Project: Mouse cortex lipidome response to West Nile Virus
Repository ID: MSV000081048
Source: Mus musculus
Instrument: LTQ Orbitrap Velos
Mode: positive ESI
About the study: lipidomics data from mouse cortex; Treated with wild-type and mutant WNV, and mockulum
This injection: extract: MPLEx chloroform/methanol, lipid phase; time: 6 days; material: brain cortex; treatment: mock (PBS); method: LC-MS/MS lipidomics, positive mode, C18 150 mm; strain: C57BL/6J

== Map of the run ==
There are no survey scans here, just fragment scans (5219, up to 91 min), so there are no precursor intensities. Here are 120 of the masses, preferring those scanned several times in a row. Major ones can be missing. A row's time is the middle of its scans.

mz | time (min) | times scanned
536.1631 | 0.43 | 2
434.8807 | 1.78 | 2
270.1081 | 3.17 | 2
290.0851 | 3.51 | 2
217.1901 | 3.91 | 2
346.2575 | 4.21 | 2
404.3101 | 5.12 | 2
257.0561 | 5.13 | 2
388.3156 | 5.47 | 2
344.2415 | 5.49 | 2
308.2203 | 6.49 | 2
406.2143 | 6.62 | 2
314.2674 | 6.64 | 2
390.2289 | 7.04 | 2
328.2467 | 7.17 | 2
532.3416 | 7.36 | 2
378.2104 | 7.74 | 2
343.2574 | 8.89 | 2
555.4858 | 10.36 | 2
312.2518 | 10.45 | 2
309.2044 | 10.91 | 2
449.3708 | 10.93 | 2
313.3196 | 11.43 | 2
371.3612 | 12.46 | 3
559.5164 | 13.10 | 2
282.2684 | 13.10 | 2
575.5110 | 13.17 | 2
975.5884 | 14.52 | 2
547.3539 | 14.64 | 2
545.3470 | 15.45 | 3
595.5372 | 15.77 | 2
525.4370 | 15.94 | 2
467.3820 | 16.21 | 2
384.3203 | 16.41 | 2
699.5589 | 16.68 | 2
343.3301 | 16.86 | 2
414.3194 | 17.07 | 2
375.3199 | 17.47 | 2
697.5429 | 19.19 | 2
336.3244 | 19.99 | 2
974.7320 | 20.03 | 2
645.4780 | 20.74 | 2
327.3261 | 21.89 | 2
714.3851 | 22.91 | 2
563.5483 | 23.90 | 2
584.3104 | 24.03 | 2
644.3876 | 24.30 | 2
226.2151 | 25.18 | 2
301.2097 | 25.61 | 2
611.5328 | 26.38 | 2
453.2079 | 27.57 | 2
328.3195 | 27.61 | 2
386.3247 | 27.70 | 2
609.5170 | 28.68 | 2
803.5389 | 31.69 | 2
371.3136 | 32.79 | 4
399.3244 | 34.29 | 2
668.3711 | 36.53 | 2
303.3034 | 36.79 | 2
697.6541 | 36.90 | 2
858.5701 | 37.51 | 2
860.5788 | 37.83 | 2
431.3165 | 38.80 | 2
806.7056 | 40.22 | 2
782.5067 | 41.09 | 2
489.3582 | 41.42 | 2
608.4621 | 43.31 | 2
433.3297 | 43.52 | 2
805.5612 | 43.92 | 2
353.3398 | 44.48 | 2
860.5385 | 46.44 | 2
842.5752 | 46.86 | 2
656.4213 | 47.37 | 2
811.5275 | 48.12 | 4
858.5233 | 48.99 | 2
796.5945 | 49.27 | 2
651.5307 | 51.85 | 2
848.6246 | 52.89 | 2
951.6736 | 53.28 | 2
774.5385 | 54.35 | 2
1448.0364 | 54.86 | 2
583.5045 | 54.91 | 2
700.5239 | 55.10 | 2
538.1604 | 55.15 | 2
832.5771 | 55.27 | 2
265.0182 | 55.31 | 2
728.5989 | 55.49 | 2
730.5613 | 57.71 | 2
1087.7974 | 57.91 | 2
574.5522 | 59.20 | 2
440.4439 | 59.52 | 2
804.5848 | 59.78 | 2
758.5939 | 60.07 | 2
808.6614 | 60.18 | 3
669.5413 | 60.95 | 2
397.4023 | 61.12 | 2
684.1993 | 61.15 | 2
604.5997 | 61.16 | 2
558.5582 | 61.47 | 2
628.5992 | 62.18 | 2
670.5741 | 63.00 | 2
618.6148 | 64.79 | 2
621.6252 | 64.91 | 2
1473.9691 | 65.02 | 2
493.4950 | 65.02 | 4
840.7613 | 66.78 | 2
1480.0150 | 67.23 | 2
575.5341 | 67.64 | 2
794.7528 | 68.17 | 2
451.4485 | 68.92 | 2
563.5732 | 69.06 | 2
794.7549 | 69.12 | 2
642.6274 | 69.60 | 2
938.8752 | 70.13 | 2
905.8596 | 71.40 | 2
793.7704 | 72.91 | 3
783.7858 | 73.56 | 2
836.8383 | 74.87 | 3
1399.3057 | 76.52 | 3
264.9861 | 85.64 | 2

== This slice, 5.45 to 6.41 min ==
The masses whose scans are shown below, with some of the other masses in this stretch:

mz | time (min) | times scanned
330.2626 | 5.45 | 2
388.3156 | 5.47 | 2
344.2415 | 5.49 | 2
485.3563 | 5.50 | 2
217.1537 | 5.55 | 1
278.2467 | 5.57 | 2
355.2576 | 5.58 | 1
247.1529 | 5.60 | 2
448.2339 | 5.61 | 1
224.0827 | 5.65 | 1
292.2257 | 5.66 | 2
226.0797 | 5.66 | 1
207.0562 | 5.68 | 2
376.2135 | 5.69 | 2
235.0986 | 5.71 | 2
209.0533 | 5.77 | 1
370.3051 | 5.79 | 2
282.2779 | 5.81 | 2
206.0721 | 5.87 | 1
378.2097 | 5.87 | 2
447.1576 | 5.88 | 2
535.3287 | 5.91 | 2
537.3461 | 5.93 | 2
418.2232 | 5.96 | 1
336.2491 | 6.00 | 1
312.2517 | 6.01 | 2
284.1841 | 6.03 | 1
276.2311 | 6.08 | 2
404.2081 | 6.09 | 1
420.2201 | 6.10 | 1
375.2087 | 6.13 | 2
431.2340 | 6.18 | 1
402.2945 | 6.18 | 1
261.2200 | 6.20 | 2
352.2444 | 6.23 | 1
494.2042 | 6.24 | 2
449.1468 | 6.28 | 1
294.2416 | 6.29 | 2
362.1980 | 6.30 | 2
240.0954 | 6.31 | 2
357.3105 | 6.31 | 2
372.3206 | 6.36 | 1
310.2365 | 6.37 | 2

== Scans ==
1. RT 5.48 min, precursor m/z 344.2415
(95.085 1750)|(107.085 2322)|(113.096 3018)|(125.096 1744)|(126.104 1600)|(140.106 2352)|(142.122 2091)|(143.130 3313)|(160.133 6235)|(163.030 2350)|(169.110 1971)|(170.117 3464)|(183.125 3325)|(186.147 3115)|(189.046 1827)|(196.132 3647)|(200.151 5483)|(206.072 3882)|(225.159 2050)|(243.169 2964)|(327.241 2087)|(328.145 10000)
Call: Best ion formula, uncertain: C18H34NO5+.
Peak formulas, by exact mass: 196.132 C11H18NO2+; 170.117 C9H16NO2+; 160.133 C8H18NO2+; 142.122 C8H16NO+; 140.106 C8H14NO+; 125.096 C8H13O+; 113.096 C7H13O+; 107.085 C8H11+; 95.085 C7H11+

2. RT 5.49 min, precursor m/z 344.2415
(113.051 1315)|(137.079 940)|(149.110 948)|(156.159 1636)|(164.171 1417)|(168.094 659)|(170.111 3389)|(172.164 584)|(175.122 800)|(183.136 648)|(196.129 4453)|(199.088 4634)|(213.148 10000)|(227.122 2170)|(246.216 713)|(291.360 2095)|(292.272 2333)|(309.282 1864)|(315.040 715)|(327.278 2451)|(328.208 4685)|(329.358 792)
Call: Best ion formula, uncertain: C18H34NO5+. Some main peaks are unassigned, so the spectrum may be mixed.

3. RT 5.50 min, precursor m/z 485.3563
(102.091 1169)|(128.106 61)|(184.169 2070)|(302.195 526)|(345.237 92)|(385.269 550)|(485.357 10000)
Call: Likely formula C26H48N2O6 ([M+H]+, ion C26H49N2O6+). Class: Piperidines.
Candidates for C26H48N2O6 [M+H]+, with the chance of each: CC1(C)CC(OC(=O)CCC(=O)OC2CC(C)(C)N(CCO)C(C)(C)C2)CC(C)(C)N1CCO 0.49; CCON1C(C)(C)CC(OC(=O)CCC(=O)OC2CC(C)(C)N(OCC)C(C)(C)C2)CC1(C)C 0.05; not listed 0.46
Peak formulas, by exact mass: 485.357 precursor; 385.269 C20H37N2O5+; 345.237 C17H33N2O5+; 302.195 C15H28NO5+; 184.169 C11H22NO+; 102.091 C5H12NO+

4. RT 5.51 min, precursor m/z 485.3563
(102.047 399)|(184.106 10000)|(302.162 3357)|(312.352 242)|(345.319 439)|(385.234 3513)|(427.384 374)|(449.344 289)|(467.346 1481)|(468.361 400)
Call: Ion formula C26H49N2O6+; adduct and structure open. A better scan would help confirm this. Some main peaks are unassigned, so the spectrum may be mixed.

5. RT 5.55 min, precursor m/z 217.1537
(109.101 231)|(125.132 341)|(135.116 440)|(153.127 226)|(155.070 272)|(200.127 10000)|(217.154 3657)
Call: Best ion formula, uncertain: C10H21N2O3+. A better scan would help confirm this.
Peak formulas, by exact mass: 217.154 precursor; 200.127 C10H18NO3+ (NH3 lost)

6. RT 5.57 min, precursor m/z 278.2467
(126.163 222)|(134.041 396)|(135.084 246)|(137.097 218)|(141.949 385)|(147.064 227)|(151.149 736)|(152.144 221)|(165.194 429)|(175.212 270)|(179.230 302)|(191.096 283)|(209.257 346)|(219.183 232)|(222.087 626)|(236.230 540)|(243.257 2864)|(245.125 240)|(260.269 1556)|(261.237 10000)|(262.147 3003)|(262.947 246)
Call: Ion formula C18H32NO+; adduct and structure open. A better scan would help confirm this. Some main peaks are unassigned, so the spectrum may be mixed.

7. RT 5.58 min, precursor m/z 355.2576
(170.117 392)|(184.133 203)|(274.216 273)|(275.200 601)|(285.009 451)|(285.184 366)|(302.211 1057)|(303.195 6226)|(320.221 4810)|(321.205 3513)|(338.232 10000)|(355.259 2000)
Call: Best ion formula, uncertain: C19H35N2O4+.
Peak formulas, by exact mass: 355.259 precursor; 338.232 C19H32NO4+ (NH3 lost); 320.221 C19H30NO3+ (H2O + NH3 lost); 302.211 C19H28NO2+ (2 H2O + NH3 lost); 275.200 C18H27O2+

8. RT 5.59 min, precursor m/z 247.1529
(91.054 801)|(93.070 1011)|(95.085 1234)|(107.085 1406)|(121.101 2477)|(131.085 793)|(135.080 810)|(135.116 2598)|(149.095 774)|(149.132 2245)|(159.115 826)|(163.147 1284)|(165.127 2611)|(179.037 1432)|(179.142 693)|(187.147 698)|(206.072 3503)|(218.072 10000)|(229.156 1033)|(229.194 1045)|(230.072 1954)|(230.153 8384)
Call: By mass alone: 149.132 C11H17+, 135.116 C10H15+, 131.085 C10H11+, 121.101 C9H13+, 107.085 C8H11+, 95.085 C7H11+, 93.070 C7H9+, 91.054 C7H7+. No confident formula. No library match.

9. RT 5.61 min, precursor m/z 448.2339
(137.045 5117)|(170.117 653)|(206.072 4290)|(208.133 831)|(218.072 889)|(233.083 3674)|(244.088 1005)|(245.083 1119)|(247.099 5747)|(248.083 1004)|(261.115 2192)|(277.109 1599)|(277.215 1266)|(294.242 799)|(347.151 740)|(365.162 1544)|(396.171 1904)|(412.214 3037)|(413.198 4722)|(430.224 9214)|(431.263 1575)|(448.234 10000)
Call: Neutral losses: H2O to 430.224, H2O + NH3 to 413.198, 2 H2O to 412.214. By mass alone: 170.117 C9H16NO2+, 137.045 C5H5N4O+. No confident formula. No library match.

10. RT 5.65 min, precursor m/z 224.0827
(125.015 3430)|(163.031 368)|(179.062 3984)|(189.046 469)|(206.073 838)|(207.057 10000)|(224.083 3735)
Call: [M+H]+ of C12H14ClNO. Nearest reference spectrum Norketamine, NC1(c2ccccc2Cl)CCCCC1=O; the fit is partial, so an isomer is as likely.
Peak formulas, by exact mass: 224.083 precursor; 207.057 C12H12ClO+ (NH3 lost); 206.073 C12H13ClN+ (H2O lost); 189.046 C12H10Cl+ (H2O + NH3 lost); 179.062 C11H12Cl+ (CH3NO lost); 163.031 C10H8Cl+ (C2H7NO lost); 125.015 C7H6Cl+ (C5H9NO lost)

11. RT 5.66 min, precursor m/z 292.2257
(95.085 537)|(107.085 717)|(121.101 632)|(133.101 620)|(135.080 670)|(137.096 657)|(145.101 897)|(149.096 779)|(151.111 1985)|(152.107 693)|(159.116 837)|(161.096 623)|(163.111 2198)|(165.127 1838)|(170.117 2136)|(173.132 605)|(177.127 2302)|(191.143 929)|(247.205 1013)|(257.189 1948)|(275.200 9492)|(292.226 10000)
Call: Ion formula C18H30NO2+; adduct and structure open.
Peak formulas, by exact mass: 292.226 precursor; 275.200 C18H27O2+ (NH3 lost); 257.189 C18H25O+ (H2O + NH3 lost); 247.205 C17H27O+ (CH3NO lost); 191.143 C13H19O+; 177.127 C12H17O+; 173.132 C13H17+; 170.117 C9H16NO2+; 165.127 C11H17O+; 163.111 C11H15O+; 161.096 C11H13O+; 159.116 C12H15+; 152.107 C9H14NO+; 151.111 C10H15O+; 149.096 C10H13O+; 145.101 C11H13+; 137.096 C9H13O+; 135.080 C9H11O+; 133.101 C10H13+; 121.101 C9H13+; 107.085 C8H11+; 95.085 C7H11+

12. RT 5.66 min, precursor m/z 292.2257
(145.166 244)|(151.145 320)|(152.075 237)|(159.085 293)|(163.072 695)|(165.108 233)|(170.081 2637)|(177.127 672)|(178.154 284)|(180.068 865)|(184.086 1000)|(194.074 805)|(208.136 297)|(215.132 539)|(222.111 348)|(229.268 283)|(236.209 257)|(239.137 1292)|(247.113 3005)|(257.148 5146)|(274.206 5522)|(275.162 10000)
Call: Best ion formula, uncertain: C18H30NO2+. Some main peaks are unassigned, so the spectrum may be mixed.

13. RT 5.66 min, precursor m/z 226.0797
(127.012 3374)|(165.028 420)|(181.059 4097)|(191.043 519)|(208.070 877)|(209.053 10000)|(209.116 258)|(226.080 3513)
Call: Best ion formula, uncertain: C12H15ClNO+. What was isolated is the M+2 isotope of that ion.

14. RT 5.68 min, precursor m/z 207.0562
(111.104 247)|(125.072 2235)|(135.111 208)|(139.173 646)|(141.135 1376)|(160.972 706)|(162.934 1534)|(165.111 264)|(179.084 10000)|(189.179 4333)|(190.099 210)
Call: Comes out with scan 10, and together they fit one molecule, C12H14ClNO, as [M+H]+ there and [M+H-NH3]+ here. The ion is then C12H12ClO+.

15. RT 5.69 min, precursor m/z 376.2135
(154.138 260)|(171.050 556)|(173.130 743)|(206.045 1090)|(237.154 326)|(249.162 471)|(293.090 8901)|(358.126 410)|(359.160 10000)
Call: Best ion formula, uncertain: C21H31ClN3O+. A better scan would help confirm this. Some main peaks are unassigned, so the spectrum may be mixed.

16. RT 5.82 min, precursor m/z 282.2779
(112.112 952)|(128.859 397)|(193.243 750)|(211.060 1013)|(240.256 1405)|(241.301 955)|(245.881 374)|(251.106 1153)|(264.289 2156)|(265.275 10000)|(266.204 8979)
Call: Likely formula C18H35NO ([M+H]+, ion C18H36NO+). Some main peaks are unassigned, so the spectrum may be mixed.

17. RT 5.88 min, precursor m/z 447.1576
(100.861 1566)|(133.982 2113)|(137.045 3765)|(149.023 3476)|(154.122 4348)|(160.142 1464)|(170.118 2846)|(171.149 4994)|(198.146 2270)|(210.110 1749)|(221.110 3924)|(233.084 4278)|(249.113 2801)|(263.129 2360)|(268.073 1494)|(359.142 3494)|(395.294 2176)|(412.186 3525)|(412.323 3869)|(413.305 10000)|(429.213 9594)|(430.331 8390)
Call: By mass alone: 171.149 C9H19N2O+, 170.118 C9H16NO2+, 137.045 C5H5N4O+. No confident formula. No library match.

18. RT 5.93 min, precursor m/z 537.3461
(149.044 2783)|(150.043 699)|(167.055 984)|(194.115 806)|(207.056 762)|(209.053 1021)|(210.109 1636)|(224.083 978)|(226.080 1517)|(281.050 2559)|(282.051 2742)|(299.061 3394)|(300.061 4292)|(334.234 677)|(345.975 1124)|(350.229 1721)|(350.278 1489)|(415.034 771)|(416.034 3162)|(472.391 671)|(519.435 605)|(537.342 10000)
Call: No confident formula. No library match.

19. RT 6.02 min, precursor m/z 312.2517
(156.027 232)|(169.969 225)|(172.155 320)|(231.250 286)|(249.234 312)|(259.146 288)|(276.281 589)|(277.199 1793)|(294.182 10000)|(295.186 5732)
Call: Ion formula C18H34NO3+; adduct and structure open. A better scan would help confirm this. Some main peaks are unassigned, so the spectrum may be mixed.

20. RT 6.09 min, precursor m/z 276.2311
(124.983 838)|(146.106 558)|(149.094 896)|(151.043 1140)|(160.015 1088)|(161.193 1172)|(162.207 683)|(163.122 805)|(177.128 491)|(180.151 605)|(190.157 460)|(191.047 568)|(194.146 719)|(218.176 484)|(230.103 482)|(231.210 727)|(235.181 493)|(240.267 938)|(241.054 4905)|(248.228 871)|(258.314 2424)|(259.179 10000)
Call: Ion formula C18H30NO+; adduct and structure open. A better scan would help confirm this. Some main peaks are unassigned, so the spectrum may be mixed.

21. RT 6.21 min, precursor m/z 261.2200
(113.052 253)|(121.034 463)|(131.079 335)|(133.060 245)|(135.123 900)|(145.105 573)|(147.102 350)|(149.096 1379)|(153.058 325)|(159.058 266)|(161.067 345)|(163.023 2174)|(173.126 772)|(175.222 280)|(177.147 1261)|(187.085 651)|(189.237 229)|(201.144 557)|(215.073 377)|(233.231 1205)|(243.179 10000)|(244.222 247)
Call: Ion formula C18H29O+; adduct and structure open. A better scan would help confirm this. Some main peaks are unassigned, so the spectrum may be mixed.

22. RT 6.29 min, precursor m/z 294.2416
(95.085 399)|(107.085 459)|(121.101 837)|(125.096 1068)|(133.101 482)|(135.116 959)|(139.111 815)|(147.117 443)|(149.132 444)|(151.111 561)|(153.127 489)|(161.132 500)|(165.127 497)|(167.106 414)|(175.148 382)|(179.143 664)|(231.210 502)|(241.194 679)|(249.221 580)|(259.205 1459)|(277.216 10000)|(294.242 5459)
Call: Ion formula C18H32NO2+; adduct and structure open.
Peak formulas, by exact mass: 294.242 precursor; 277.216 C18H29O2+ (NH3 lost); 259.205 C18H27O+ (H2O + NH3 lost); 249.221 C17H29O+ (CH3NO lost); 241.194 C18H25+ (2 H2O + NH3 lost); 231.210 C17H27+ (CH5NO2 lost); 179.143 C12H19O+; 167.106 C10H15O2+; 165.127 C11H17O+; 161.132 C12H17+; 153.127 C10H17O+; 151.111 C10H15O+; 149.132 C11H17+; 147.117 C11H15+; 139.111 C9H15O+; 135.116 C10H15+; 133.101 C10H13+; 125.096 C8H13O+; 121.101 C9H13+; 107.085 C8H11+

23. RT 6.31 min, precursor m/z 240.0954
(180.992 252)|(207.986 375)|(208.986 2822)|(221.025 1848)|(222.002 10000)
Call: Best ion formula, uncertain: C13H17ClNO+. What was isolated is the M+2 isotope of that ion.

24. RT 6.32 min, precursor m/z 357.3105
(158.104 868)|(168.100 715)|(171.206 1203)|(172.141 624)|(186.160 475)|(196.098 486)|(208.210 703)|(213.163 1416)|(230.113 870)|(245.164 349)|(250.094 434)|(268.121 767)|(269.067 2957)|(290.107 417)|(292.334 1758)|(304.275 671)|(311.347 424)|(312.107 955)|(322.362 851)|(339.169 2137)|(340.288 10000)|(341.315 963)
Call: Best ion formula, uncertain: C20H41N2O3+. A better scan would help confirm this.

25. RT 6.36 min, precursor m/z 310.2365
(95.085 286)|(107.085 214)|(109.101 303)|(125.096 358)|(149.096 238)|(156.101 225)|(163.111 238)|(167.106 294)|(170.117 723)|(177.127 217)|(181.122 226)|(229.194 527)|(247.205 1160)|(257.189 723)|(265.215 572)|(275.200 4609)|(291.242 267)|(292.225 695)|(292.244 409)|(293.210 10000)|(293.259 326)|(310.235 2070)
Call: Ion formula C18H32NO3+; adduct and structure open.
Peak formulas, by exact mass: 310.235 precursor; 293.210 C18H29O3+ (NH3 lost); 292.225 C18H30NO2+ (H2O lost); 275.200 C18H27O2+ (H2O + NH3 lost); 265.215 C17H29O2+ (CH3NO lost); 257.189 C18H25O+ (2 H2O + NH3 lost); 247.205 C17H27O+ (CH5NO2 lost); 229.194 C17H25+; 170.117 C9H16NO2+

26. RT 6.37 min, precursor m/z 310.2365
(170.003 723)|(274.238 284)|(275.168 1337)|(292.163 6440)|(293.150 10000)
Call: Ion formula C18H32NO3+; adduct and structure open. A better scan would help confirm this. Some main peaks are unassigned, so the spectrum may be mixed.

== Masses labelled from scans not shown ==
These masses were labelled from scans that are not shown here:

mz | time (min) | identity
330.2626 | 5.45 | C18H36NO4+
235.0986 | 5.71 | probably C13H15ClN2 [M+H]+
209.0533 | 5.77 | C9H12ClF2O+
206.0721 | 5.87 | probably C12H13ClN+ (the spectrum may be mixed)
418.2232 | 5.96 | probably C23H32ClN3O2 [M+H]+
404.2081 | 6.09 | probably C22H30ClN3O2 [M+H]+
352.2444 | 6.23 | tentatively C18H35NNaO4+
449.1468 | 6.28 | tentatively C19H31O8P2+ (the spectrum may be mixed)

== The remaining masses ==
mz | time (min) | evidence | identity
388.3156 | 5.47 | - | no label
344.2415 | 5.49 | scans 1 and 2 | tentatively C18H34NO5+
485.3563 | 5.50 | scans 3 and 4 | probably C26H48N2O6 [M+H]+
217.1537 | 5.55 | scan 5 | tentatively C10H21N2O3+
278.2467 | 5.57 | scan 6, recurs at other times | probably C18H32NO+ (the spectrum may be mixed) (perhaps background, or a peak's tail)
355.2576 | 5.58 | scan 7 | tentatively C19H35N2O4+
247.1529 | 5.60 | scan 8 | no label
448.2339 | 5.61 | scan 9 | no label
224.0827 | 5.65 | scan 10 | tentatively Norketamine or an isomer, C12H14ClNO [M+H]+
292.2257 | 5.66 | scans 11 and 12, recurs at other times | C18H30NO2+ (perhaps background, or a peak's tail)
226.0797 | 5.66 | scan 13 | perhaps an isotope peak of C12H15ClNO+
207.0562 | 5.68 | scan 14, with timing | probably [M+H-NH3]+ of the molecule that gives 224.0827 (tentatively Norketamine or an isomer)
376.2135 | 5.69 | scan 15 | tentatively C21H31ClN3O+ (the spectrum may be mixed)
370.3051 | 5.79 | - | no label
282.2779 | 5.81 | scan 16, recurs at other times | probably C18H35NO [M+H]+ (the spectrum may be mixed) (perhaps background, or a peak's tail)
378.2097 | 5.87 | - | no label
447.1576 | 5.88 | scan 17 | no label
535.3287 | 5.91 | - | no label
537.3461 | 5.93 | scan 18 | no label
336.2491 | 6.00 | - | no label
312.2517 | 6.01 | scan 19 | probably C18H34NO3+ (the spectrum may be mixed)
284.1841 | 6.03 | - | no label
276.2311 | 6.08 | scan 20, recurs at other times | probably C18H30NO+ (the spectrum may be mixed) (perhaps background, or a peak's tail)
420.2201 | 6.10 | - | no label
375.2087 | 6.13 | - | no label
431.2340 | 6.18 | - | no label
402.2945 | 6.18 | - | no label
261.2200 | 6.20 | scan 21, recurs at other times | probably C18H29O+ (the spectrum may be mixed) (perhaps background, or a peak's tail)
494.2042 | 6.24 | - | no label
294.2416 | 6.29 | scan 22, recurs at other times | C18H32NO2+ (perhaps background, or a peak's tail)
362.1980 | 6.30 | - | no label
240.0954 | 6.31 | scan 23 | perhaps an isotope peak of C13H17ClNO+
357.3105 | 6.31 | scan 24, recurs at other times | tentatively C20H41N2O3+ (perhaps background, or a peak's tail)
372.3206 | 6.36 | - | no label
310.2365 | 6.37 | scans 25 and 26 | C18H32NO3+

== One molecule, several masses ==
- At 5.65 min, 2 masses probably come from one molecule, tentatively Norketamine or an isomer (C12H14ClNO): 224.0827 [M+H]+ and 207.0562 [M+H-NH3]+.